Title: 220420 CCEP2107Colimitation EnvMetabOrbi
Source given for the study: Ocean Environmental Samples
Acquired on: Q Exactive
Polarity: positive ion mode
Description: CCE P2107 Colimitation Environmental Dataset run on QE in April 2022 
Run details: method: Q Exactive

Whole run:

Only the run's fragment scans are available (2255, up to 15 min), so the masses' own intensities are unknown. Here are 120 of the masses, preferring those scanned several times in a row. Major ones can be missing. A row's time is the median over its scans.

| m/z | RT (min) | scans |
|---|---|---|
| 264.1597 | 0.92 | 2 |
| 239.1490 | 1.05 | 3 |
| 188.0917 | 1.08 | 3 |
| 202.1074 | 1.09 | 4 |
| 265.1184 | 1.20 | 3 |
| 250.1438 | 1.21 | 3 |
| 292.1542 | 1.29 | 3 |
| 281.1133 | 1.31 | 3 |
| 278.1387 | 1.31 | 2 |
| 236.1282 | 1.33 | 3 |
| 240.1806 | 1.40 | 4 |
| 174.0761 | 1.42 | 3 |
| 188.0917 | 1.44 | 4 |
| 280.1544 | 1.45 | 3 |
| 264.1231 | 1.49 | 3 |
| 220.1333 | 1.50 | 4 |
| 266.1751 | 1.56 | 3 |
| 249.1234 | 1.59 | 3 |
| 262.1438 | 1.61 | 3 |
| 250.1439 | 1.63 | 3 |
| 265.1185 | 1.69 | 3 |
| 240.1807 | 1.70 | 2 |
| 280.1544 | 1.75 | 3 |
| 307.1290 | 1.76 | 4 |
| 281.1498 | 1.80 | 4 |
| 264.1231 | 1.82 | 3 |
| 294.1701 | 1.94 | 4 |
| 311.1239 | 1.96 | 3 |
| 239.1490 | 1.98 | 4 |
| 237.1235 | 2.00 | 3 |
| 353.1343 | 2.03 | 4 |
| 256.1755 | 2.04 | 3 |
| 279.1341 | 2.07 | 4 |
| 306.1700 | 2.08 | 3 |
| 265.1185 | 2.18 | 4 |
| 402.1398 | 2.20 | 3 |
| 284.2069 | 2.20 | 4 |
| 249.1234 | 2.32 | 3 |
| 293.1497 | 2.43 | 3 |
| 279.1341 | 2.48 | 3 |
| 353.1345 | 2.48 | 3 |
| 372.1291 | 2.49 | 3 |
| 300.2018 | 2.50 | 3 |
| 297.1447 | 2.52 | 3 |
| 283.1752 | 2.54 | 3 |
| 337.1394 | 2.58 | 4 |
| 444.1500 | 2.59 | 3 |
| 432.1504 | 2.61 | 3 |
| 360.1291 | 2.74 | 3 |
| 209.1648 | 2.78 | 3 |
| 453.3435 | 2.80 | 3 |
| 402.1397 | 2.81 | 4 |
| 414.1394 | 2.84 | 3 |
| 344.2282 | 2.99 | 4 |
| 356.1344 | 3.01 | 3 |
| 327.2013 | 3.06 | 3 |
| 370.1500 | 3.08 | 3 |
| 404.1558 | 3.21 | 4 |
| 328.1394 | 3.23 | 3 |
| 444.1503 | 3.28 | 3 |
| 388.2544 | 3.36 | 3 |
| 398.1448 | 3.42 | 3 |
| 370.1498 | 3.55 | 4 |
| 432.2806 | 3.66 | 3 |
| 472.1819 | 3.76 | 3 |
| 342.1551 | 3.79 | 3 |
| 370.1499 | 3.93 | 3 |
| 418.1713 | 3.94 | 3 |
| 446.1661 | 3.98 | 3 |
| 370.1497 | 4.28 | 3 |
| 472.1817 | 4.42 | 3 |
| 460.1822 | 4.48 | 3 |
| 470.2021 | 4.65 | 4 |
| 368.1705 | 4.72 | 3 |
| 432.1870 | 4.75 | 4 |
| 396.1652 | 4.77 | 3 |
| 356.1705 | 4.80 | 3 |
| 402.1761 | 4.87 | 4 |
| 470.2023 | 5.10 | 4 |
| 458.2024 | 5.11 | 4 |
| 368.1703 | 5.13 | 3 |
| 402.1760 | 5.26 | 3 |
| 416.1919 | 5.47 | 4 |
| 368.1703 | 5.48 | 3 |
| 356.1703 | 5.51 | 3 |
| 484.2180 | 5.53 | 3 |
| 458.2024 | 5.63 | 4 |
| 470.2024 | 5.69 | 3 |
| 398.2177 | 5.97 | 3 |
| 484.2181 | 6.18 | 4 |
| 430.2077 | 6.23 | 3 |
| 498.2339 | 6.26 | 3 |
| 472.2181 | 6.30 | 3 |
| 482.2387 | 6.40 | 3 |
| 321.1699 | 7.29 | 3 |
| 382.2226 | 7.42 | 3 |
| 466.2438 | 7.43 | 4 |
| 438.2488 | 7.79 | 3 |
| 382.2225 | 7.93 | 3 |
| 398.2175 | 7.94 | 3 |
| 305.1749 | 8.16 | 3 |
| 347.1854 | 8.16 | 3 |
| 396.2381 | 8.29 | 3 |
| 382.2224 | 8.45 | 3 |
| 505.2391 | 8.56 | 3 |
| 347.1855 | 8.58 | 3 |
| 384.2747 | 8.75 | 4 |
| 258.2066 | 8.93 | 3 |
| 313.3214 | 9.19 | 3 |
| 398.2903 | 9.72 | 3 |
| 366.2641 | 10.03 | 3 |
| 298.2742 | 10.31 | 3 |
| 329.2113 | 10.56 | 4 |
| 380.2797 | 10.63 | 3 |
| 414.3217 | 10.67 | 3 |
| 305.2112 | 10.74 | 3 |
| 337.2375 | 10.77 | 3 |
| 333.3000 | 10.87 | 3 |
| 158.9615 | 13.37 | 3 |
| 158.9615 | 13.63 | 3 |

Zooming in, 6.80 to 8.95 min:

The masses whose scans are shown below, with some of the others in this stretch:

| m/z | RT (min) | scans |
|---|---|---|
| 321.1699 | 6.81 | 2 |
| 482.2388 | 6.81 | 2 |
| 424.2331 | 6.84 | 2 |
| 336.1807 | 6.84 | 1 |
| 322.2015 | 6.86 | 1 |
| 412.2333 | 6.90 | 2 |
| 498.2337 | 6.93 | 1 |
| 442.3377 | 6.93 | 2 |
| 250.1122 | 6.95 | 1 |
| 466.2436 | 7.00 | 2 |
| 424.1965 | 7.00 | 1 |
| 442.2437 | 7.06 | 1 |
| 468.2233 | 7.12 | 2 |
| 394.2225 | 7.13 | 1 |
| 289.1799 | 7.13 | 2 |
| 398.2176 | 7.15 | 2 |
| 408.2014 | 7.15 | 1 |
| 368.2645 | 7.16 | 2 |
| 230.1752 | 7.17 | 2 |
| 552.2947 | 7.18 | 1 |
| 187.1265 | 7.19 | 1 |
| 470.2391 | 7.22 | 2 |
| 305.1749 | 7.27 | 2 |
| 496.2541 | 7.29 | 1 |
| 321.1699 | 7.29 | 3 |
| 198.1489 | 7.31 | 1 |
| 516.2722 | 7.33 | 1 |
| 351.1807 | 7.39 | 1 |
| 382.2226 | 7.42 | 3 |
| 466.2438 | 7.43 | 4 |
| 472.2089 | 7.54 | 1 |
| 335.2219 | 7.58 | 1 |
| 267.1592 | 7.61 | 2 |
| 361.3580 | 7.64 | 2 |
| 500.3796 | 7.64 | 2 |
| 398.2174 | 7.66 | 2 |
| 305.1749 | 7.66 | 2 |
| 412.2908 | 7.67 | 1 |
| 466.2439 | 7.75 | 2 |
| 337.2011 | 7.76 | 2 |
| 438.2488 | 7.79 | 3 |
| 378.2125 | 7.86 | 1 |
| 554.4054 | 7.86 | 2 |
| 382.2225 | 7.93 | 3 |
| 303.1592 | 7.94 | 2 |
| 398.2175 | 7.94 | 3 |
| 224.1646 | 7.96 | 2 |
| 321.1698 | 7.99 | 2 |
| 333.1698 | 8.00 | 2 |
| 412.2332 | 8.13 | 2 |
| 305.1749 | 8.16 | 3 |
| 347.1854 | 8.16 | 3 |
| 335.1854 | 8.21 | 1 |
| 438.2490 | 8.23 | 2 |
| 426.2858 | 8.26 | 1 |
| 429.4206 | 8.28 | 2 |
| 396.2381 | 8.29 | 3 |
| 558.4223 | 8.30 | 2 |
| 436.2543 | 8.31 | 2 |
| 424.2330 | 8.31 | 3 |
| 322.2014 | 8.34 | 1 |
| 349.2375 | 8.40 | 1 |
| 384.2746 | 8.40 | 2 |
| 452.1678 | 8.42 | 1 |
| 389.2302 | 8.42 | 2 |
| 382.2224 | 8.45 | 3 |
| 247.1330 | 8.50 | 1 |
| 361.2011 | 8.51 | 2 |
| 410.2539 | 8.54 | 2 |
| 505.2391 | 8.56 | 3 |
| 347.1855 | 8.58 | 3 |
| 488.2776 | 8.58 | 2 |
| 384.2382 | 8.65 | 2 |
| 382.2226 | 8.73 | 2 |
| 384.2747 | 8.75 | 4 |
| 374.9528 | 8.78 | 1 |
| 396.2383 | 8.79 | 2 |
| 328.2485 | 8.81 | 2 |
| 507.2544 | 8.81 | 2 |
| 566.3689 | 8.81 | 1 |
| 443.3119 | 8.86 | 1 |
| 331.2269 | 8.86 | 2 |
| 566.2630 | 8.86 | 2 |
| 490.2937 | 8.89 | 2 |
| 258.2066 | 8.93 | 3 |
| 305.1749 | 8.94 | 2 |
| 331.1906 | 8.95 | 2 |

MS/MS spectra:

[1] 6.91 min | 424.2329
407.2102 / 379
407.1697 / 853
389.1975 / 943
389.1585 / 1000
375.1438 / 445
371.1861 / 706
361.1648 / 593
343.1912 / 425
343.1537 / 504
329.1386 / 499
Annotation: Likely formula C22H30O7 ([M+NH4]+, ion C22H34NO7+). Estimated probability 0.89.
Assigned peaks:
  m/z 329.1386 C19H21O5+
  m/z 343.1537 C20H23O5+
  m/z 343.1912 C21H27O4+
  m/z 361.1648 C20H25O6+
  m/z 371.1861 C22H27O5+ loss of 2 H2O + NH3

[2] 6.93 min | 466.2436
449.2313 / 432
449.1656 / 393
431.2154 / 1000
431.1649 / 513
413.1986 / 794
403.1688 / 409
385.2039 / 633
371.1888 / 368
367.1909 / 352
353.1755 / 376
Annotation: The ion is C24H36NO8+. This scan alone may not settle the call.

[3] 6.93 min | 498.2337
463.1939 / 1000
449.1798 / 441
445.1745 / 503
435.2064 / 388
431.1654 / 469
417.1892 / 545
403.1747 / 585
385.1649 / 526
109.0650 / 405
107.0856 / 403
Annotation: Likely formula C24H32O10 ([M+NH4]+, ion C24H36NO10+). Estimated probability 0.98.
Assigned peaks:
  m/z 107.0856 C8H11+
  m/z 109.0650 C7H9O+
  m/z 385.1649 C22H25O6+
  m/z 403.1747 C22H27O7+
  m/z 449.1798 C23H29O9+

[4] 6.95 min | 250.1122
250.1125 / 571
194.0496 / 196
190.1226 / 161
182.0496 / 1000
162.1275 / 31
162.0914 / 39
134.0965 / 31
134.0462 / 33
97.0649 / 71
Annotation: [M+H]+ of C11H15N5S, probably N-(3-methylbut-2-enyl)-2-methylsulfanyl-7H-purin-6-amine, CSc1nc(NCC=C(C)C)c2[nH]cnc2n1. Estimated probability 0.76. Likely class: Imidazopyrimidines.
Possible structures for C11H15N5S [M+H]+ (probability):
  N-(3-methylbut-2-enyl)-2-methylsulfanyl-7H-purin-6-amine, CSc1nc(NCC=C(C)C)c2[nH]cnc2n1 (0.76)
  something else (0.24)
Assigned peaks:
  m/z 182.0496 C6H8N5S+ (piece *Nc1nc(SC)nc2nc[nH]c12)
  m/z 194.0496 C7H8N5S+ (piece *CNc1nc(SC)nc2nc[nH]c12)
  m/z 250.1125 C11H16N5S+ precursor

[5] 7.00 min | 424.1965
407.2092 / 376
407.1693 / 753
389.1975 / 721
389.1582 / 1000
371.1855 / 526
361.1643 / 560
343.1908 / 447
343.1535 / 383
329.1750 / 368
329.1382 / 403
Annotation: Likely formula C21H26O8 ([M+NH4]+, ion C21H30NO8+). Estimated probability 0.92.
Assigned peaks:
  m/z 329.1382 C19H21O5+
  m/z 329.1750 C20H25O4+ loss of CH5NO4
  m/z 343.1535 C20H23O5+
  m/z 361.1643 C20H25O6+ loss of CH5NO2
  m/z 407.1693 C21H27O8+ loss of NH3

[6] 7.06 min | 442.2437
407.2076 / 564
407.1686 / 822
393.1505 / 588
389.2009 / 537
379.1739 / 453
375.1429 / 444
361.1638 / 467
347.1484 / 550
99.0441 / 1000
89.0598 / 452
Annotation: Likely formula C22H32O8 ([M+NH4]+, ion C22H36NO8+). Estimated probability 0.89.
Assigned peaks:
  m/z 89.0598 C4H9O2+
  m/z 99.0441 C5H7O2+
  m/z 347.1484 C19H23O6+
  m/z 361.1638 C20H25O6+
  m/z 407.2076 C22H31O7+ loss of H2O + NH3

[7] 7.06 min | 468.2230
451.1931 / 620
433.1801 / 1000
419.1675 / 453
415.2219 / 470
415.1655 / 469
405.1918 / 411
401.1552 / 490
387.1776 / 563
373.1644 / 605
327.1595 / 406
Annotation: Likely formula C23H30O9 ([M+NH4]+, ion C23H34NO9+). This scan alone may not settle the call. Estimated probability 0.93.
Assigned peaks:
  m/z 327.1595 C20H23O4+
  m/z 373.1644 C21H25O6+
  m/z 405.1918 C22H29O7+ loss of CH5NO2

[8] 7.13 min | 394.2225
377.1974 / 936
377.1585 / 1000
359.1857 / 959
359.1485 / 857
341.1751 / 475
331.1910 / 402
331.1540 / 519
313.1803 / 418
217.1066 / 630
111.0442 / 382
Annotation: Likely formula C21H28O6 ([M+NH4]+, ion C21H32NO6+). Estimated probability 0.95.
Assigned peaks:
  m/z 111.0442 C6H7O2+
  m/z 217.1066 C10H17O5+
  m/z 313.1803 C20H25O3+
  m/z 331.1540 C19H23O5+
  m/z 331.1910 C20H27O4+ loss of CH5NO2
  m/z 341.1751 C21H25O4+ loss of 2 H2O + NH3
  m/z 359.1857 C21H27O5+ loss of H2O + NH3

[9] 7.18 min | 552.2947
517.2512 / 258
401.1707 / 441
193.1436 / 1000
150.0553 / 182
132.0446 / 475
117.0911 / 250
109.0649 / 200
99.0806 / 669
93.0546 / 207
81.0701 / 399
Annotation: By mass alone: 117.0911 C6H13O2+, 109.0649 C7H9O+, 99.0806 C6H11O+, 93.0546 C3H9O3+, 81.0701 C6H9+.

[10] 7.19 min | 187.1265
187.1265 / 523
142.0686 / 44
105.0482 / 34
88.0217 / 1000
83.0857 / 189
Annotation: [M+H]+ of C9H18N2S, probably 3-cyclohexyl-1,1-dimethylthiourea, CN(C)C(=S)NC1CCCCC1. Estimated probability 0.76.
Possible structures for C9H18N2S [M+H]+ (probability):
  3-cyclohexyl-1,1-dimethylthiourea, CN(C)C(=S)NC1CCCCC1 (0.76)
  something else (0.24)
Assigned peaks:
  m/z 83.0857 C6H11+ (piece *C1CCCCC1)
  m/z 88.0217 C3H6NS+ loss of C6H13N
  m/z 142.0686 C7H12NS+ loss of C2H7N
  m/z 187.1265 C9H19N2S+ precursor

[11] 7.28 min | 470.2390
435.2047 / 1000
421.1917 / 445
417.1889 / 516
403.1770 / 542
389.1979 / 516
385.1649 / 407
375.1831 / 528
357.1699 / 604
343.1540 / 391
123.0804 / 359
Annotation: Likely formula C23H32O9 ([M+NH4]+, ion C23H36NO9+). Estimated probability 0.95.
Assigned peaks:
  m/z 123.0804 C8H11O+
  m/z 343.1540 C20H23O5+
  m/z 357.1699 C21H25O5+
  m/z 385.1649 C22H25O6+

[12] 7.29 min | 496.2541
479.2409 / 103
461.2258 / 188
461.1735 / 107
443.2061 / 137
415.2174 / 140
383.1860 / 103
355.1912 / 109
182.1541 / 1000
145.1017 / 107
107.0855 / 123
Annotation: The ion is C25H38NO9+. Estimated probability 1.00.
Assigned peaks:
  m/z 107.0855 C8H11+
  m/z 145.1017 C11H13+
  m/z 182.1541 C11H20NO+
  m/z 355.1912 C22H27O4+
  m/z 383.1860 C23H27O5+
  m/z 443.2061 C25H31O7+ loss of 2 H2O + NH3

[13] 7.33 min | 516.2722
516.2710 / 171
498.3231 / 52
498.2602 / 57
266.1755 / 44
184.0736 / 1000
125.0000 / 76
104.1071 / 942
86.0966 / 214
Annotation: Tentatively the lipid LPC 17:5;O (C25H42NO8P, [M+H]+). Estimated probability 0.75.
Assigned peaks:
  m/z 86.0966 C5H12N+
  m/z 104.1071 C5H14NO+
  m/z 125.0000 C2H6O4P+
  m/z 184.0736 C5H15NO4P+
  m/z 266.1755 C15H24NO3+
  m/z 516.2710 C25H43NO8P+ precursor

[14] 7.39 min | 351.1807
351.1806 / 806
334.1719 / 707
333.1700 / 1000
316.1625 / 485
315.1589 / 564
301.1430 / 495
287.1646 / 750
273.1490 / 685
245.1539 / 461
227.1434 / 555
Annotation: Likely formula C19H26O6 ([M+H]+, ion C19H27O6+). Estimated probability 0.87.
Assigned peaks:
  m/z 227.1434 C16H19O+
  m/z 245.1539 C16H21O2+
  m/z 273.1490 C17H21O3+ loss of C2H6O3
  m/z 287.1646 C18H23O3+ loss of CH2O2 + H2O
  m/z 301.1430 C18H21O4+
  m/z 315.1589 C19H23O4+ loss of 2 H2O
  m/z 333.1700 C19H25O5+ loss of H2O
  m/z 351.1806 C19H27O6+ precursor

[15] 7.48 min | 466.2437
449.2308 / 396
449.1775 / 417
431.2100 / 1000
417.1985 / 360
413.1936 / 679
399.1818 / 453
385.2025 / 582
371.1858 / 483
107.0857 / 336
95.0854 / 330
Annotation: Likely formula C24H32O8 ([M+NH4]+, ion C24H36NO8+).

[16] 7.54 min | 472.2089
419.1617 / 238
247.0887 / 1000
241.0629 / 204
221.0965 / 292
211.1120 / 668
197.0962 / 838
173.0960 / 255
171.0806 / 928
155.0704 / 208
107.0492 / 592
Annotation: Ion formula probably C23H35ClNO7+. Estimated probability 0.65.
Assigned peaks:
  m/z 107.0492 C7H7O+
  m/z 155.0704 C8H11O3+
  m/z 171.0806 C12H11O+
  m/z 173.0960 C12H13O+
  m/z 197.0962 C14H13O+
  m/z 211.1120 C15H15O+
  m/z 221.0965 C16H13O+
  m/z 241.0629 C12H14ClO3+
  m/z 247.0887 C15H16ClO+
  m/z 419.1617 C23H28ClO5+ loss of 2 H2O + NH3

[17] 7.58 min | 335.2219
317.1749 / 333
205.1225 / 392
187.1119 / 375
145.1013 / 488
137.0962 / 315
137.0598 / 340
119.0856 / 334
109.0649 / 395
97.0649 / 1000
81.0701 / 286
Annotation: Likely formula C20H30O4 ([M+H]+, ion C20H31O4+). Estimated probability 0.85.
Assigned peaks:
  m/z 81.0701 C6H9+
  m/z 97.0649 C6H9O+
  m/z 109.0649 C7H9O+
  m/z 119.0856 C9H11+
  m/z 137.0598 C8H9O2+
  m/z 137.0962 C9H13O+
  m/z 145.1013 C11H13+
  m/z 187.1119 C13H15O+
  m/z 205.1225 C13H17O2+

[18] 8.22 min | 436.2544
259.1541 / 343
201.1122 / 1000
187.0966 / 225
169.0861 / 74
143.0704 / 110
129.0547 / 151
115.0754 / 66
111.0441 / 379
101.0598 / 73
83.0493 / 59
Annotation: Likely (AA-BD)2 linear, O=C(O)CCCCC(=O)OCCCCOC(=O)CCCCC(=O)OCCCCO or a close isomer (C20H34O9, [M+NH4]+). Estimated probability 0.88.
Assigned peaks:
  m/z 83.0493 C5H7O+
  m/z 101.0598 C5H9O2+
  m/z 111.0441 C6H7O2+
  m/z 115.0754 C6H11O2+
  m/z 129.0547 C6H9O3+
  m/z 143.0704 C7H11O3+
  m/z 169.0861 C9H13O3+
  m/z 187.0966 C9H15O4+
  m/z 201.1122 C10H17O4+
  m/z 259.1541 C13H23O5+

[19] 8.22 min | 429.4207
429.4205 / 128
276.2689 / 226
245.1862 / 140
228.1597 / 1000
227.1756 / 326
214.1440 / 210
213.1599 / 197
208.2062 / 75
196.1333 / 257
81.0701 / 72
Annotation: Ion formula probably C29H53N2+. Much of the strong signal is not assigned to this ion.

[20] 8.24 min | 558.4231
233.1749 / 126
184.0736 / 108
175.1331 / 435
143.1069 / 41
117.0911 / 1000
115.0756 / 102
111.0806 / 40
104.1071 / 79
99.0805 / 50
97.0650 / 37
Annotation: Tentatively PPG (9), CC(O)COC(C)COC(C)COC(C)COC(C)COC(C)COC(C)COC(C)COC(C)CO (C27H56O10, [M+NH4]+). Estimated probability 0.64. Likely class: Organooxygen compounds.
Possible structures for C27H56O10 [M+NH4]+ (probability):
  PPG (9), CC(O)COC(C)COC(C)COC(C)COC(C)COC(C)COC(C)COC(C)COC(C)CO (0.64)
  something else (0.36)
Assigned peaks:
  m/z 99.0805 C6H11O+
  m/z 111.0806 C7H11O+
  m/z 115.0756 C6H11O2+
  m/z 117.0911 C6H13O2+
  m/z 143.1069 C8H15O2+
  m/z 175.1331 C9H19O3+
  m/z 233.1749 C12H25O4+

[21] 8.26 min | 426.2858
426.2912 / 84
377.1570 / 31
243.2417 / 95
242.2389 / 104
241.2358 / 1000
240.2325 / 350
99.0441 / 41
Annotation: Ion formula probably C23H40NO6+. This spectrum alone may not be enough to confirm it.

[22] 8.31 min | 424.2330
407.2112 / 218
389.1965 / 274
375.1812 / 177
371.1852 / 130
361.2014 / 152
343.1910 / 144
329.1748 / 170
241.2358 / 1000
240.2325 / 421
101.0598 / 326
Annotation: The ion is C22H34NO7+. Estimated probability 0.99. Likely class: Prenol lipids.
Assigned peaks:
  m/z 101.0598 C5H9O2+
  m/z 240.2325 C15H30NO+
  m/z 329.1748 C20H25O4+
  m/z 343.1910 C21H27O4+
  m/z 361.2014 C21H29O5+ loss of CH5NO2
  m/z 371.1852 C22H27O5+ loss of 2 H2O + NH3
  m/z 375.1812 C21H27O6+
  m/z 389.1965 C22H29O6+ loss of H2O + NH3

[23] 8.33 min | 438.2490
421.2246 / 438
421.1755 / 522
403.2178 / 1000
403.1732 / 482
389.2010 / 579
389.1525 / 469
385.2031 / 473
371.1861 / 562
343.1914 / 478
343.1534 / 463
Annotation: Likely formula C23H32O7 ([M+NH4]+, ion C23H36NO7+). Estimated probability 0.95.
Assigned peaks:
  m/z 343.1534 C20H23O5+
  m/z 343.1914 C21H27O4+
  m/z 371.1861 C22H27O5+

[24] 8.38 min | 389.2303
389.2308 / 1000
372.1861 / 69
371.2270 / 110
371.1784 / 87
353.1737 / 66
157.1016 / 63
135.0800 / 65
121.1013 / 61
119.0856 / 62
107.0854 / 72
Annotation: Ion formula probably C21H34NaO5+. This scan alone may not settle the call. Estimated probability 0.84.
Possible structures for C21H34O5 [M+Na]+ (probability):
  Prostaglandin E2 methyl ester, CCCCCC(O)C=CC1C(O)CC(=O)C1CC=CCCCC(=O)OC (0.13)
  Prostaglandin D2 methyl ester, CCCCCC(O)C=CC1C(=O)CC(O)C1CC=CCCCC(=O)OC (0.05)
  something else (0.82)
Assigned peaks:
  m/z 107.0854 C8H11+
  m/z 119.0856 C9H11+
  m/z 121.1013 C9H13+
  m/z 135.0800 C9H11O+
  m/z 157.1016 C12H13+
  m/z 389.2308 C21H34NaO5+ precursor

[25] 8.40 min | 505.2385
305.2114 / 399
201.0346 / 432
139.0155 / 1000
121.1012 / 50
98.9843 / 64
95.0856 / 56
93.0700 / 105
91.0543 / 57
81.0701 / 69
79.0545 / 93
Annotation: By mass alone: 95.0856 C7H11+, 93.0700 C7H9+, 91.0543 C7H7+, 81.0701 C6H9+, 79.0545 C6H7+.

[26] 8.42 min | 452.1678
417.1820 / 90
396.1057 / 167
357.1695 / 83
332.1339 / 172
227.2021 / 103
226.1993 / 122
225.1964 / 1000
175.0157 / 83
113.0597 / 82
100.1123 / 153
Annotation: Precursor loses C4H8 to 396.1057. By mass alone: 113.0597 C6H9O2+, 100.1123 C6H14N+.

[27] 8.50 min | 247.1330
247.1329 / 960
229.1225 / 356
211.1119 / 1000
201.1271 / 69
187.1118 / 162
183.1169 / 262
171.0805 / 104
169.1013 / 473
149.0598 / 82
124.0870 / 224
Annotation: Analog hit: 14-Hydroxy-Parthenolide | C=C1C(=O)OC2C1CCC(CO)=CCCC1(C)OC21 | [M+H]+ | delta -18.0106 | -H2O. Ion formula C15H19O3+. Treat the relationship as a lead only.
Assigned peaks:
  m/z 149.0598 C9H9O2+ loss of C6H10O
  m/z 169.1013 C13H13+ loss of C2H6O3
  m/z 171.0805 C12H11O+ loss of C3H8O2
  m/z 183.1169 C14H15+ loss of CH2O2 + H2O
  m/z 187.1118 C13H15O+ loss of C2H4O2
  m/z 201.1271 C14H17O+ loss of CH2O2
  m/z 211.1119 C15H15O+ loss of 2 H2O
  m/z 229.1225 C15H17O2+ loss of H2O
  m/z 247.1329 C15H19O3+ precursor

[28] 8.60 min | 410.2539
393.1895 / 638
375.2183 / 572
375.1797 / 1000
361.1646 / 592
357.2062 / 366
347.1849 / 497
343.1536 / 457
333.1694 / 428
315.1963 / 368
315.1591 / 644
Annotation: Likely formula C22H32O6 ([M+NH4]+, ion C22H36NO6+). Estimated probability 0.96.
Assigned peaks:
  m/z 315.1591 C19H23O4+
  m/z 315.1963 C20H27O3+
  m/z 333.1694 C19H25O5+
  m/z 347.1849 C20H27O5+
  m/z 357.2062 C22H29O4+ loss of 2 H2O + NH3

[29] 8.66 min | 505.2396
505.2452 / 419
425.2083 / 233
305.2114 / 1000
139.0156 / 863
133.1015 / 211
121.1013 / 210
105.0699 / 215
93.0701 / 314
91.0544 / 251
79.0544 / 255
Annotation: Likely formula C25H38O9 ([M+Na]+, ion C25H38NaO9+). This ion alone may not settle the call. Estimated probability 0.79.
Assigned peaks:
  m/z 79.0544 C6H7+
  m/z 91.0544 C7H7+
  m/z 93.0701 C7H9+
  m/z 105.0699 C8H9+
  m/z 121.1013 C9H13+
  m/z 133.1015 C10H13+
  m/z 305.2114 C19H29O3+
  m/z 505.2452 C25H38NaO9+ precursor

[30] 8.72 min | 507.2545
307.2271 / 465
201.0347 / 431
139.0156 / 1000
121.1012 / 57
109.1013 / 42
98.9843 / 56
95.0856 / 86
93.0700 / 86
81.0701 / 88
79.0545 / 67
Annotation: By mass alone: 121.1012 C9H13+, 95.0856 C7H11+, 93.0700 C7H9+, 81.0701 C6H9+, 79.0545 C6H7+.

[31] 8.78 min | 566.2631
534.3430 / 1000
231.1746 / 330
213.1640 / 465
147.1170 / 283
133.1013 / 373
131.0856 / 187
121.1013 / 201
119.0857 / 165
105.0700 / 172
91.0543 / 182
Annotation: Ion formula probably C25H44NO11S+. Estimated probability 0.75.
Assigned peaks:
  m/z 91.0543 C7H7+
  m/z 105.0700 C8H9+
  m/z 119.0857 C9H11+
  m/z 121.1013 C9H13+
  m/z 131.0856 C10H11+
  m/z 133.1013 C10H13+
  m/z 147.1170 C11H15+
  m/z 213.1640 C16H21+
  m/z 231.1746 C16H23O+

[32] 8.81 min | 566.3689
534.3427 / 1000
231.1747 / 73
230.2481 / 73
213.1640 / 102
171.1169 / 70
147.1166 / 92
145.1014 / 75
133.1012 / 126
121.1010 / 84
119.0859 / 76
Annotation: The ion is C31H52NO8+. Estimated probability 0.99.
Assigned peaks:
  m/z 119.0859 C9H11+
  m/z 121.1010 C9H13+
  m/z 133.1012 C10H13+
  m/z 145.1014 C11H13+
  m/z 147.1166 C11H15+
  m/z 171.1169 C13H15+
  m/z 213.1640 C16H21+
  m/z 230.2481 C14H32NO+
  m/z 231.1747 C16H23O+
  m/z 534.3427 C30H48NO7+ loss of CH4O

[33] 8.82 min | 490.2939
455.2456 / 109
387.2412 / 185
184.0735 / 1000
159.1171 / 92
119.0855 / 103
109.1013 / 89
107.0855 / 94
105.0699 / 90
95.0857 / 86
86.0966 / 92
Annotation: By mass alone: 159.1171 C12H15+, 119.0855 C9H11+, 109.1013 C8H13+, 107.0855 C8H11+, 105.0699 C8H9+, 95.0857 C7H11+, 86.0966 C5H12N+. Candidate ion formulas, none certain: C24H45NO7P+ 0.22.

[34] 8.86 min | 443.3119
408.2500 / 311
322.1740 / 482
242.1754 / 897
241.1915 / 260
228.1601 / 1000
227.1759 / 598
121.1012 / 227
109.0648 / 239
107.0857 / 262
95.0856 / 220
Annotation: Likely formula C23H42N2O6 ([M+H]+, ion C23H43N2O6+). Estimated probability 0.94.
Assigned peaks:
  m/z 95.0856 C7H11+
  m/z 107.0857 C8H11+
  m/z 109.0648 C7H9O+
  m/z 121.1012 C9H13+
  m/z 227.1759 C12H23N2O2+
  m/z 228.1601 C12H22NO3+
  m/z 241.1915 C13H25N2O2+
  m/z 242.1754 C13H24NO3+

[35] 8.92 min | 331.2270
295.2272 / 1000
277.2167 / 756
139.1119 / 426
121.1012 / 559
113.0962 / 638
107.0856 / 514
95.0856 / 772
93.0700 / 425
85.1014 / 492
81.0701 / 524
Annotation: The ion is C21H31O3+. Estimated probability 1.00.
Assigned peaks:
  m/z 81.0701 C6H9+
  m/z 85.1014 C6H13+
  m/z 93.0700 C7H9+
  m/z 95.0856 C7H11+
  m/z 107.0856 C8H11+
  m/z 113.0962 C7H13O+
  m/z 121.1012 C9H13+
  m/z 139.1119 C9H15O+
  m/z 277.2167 C18H29O2+ loss of C3H2O

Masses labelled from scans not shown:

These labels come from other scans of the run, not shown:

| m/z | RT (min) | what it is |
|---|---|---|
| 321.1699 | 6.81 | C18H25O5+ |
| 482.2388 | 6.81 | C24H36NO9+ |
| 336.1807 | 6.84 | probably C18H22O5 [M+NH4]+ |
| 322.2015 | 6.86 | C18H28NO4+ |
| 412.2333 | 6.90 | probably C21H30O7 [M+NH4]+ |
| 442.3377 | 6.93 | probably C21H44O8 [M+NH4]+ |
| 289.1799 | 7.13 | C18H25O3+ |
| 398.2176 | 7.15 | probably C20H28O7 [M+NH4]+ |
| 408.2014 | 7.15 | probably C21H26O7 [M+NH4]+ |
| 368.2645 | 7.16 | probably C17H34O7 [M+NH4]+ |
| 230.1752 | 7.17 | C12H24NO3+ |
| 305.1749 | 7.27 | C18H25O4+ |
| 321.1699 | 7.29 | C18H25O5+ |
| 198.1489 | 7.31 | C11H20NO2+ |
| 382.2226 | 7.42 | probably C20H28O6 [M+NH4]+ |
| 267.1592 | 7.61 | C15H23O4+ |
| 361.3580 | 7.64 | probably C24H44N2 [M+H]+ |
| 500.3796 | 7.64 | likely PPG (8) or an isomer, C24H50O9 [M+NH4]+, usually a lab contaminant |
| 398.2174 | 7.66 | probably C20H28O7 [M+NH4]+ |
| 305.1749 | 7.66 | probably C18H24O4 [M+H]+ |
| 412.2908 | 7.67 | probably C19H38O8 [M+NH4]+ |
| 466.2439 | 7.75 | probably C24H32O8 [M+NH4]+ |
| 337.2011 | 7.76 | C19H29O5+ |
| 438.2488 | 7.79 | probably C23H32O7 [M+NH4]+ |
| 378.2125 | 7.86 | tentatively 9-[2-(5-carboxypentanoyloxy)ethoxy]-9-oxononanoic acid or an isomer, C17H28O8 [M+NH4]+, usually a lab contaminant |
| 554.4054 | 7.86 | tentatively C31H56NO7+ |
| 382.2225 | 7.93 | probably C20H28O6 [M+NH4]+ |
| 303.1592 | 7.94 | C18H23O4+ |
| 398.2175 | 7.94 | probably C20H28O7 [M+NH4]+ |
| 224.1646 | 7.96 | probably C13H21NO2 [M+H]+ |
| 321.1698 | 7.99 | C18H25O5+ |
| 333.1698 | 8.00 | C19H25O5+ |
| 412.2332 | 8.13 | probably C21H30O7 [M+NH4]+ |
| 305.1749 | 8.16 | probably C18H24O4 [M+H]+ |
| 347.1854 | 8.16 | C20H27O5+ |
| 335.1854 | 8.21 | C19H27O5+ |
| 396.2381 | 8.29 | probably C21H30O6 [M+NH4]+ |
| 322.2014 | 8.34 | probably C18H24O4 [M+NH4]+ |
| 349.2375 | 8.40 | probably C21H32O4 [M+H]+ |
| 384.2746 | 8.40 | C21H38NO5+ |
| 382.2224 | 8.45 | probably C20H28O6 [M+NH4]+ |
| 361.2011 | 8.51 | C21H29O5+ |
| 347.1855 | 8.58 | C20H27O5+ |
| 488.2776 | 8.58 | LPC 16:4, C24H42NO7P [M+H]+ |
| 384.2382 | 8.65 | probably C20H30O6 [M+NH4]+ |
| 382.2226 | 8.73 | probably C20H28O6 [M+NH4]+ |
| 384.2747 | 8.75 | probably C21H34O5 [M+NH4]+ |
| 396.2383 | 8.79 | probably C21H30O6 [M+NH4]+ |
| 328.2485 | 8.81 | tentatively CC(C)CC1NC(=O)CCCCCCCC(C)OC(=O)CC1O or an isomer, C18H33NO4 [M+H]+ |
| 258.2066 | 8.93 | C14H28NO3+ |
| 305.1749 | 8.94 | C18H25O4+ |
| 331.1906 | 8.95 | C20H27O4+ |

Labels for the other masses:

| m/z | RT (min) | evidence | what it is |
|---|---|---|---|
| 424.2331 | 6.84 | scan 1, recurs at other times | probably C22H30O7 [M+NH4]+ (perhaps background, or a peak's tail) |
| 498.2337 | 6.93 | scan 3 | probably C24H32O10 [M+NH4]+ |
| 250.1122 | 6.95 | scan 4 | likely N-(3-methylbut-2-enyl)-2-methylsulfanyl-7H-purin-6-amine, C11H15N5S [M+H]+ |
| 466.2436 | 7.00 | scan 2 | probably C24H36NO8+ |
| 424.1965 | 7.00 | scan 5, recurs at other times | probably C21H26O8 [M+NH4]+ (perhaps background, or a peak's tail) |
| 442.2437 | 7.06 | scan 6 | probably C22H32O8 [M+NH4]+ |
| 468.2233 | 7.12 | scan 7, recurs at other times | probably C23H30O9 [M+NH4]+ (perhaps background, or a peak's tail) |
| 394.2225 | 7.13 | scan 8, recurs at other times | probably C21H28O6 [M+NH4]+ (perhaps background, or a peak's tail) |
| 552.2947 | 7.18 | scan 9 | unlabelled |
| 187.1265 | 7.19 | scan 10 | likely 3-cyclohexyl-1,1-dimethylthiourea, C9H18N2S [M+H]+ |
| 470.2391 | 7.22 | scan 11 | probably C23H32O9 [M+NH4]+ |
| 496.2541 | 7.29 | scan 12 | C25H38NO9+ |
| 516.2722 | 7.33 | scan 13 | tentatively LPC 17:5;O, C25H42NO8P [M+H]+ |
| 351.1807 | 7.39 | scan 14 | probably C19H26O6 [M+H]+ |
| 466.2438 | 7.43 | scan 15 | probably C24H32O8 [M+NH4]+ |
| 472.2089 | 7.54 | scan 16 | tentatively C23H35ClNO7+ |
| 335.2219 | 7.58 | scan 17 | probably C20H30O4 [M+H]+ |
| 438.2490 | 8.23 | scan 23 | probably C23H32O7 [M+NH4]+ |
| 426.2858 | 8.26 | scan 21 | tentatively C23H40NO6+ |
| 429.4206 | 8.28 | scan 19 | tentatively C29H53N2+ (the spectrum may be mixed) |
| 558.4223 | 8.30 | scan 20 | tentatively PPG (9), C27H56O10 [M+NH4]+, usually a lab contaminant |
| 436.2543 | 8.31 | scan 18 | likely (AA-BD)2 linear or an isomer, C20H34O9 [M+NH4]+, usually a lab contaminant |
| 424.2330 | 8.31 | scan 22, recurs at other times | C22H34NO7+ (perhaps background, or a peak's tail) |
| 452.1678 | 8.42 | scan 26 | unlabelled |
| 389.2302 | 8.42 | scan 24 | tentatively C21H34NaO5+ |
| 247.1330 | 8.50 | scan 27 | C15H19O3+ |
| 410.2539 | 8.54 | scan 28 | probably C22H32O6 [M+NH4]+ |
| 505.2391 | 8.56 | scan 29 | probably C25H38O9 [M+Na]+ |
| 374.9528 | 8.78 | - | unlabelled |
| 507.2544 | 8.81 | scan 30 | unlabelled |
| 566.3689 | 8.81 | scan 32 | C31H52NO8+ |
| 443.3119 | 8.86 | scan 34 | probably C23H42N2O6 [M+H]+ |
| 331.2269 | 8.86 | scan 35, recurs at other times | C21H31O3+ (perhaps background, or a peak's tail) |
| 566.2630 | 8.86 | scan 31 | tentatively C25H44NO11S+ |
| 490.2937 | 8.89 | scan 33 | unlabelled |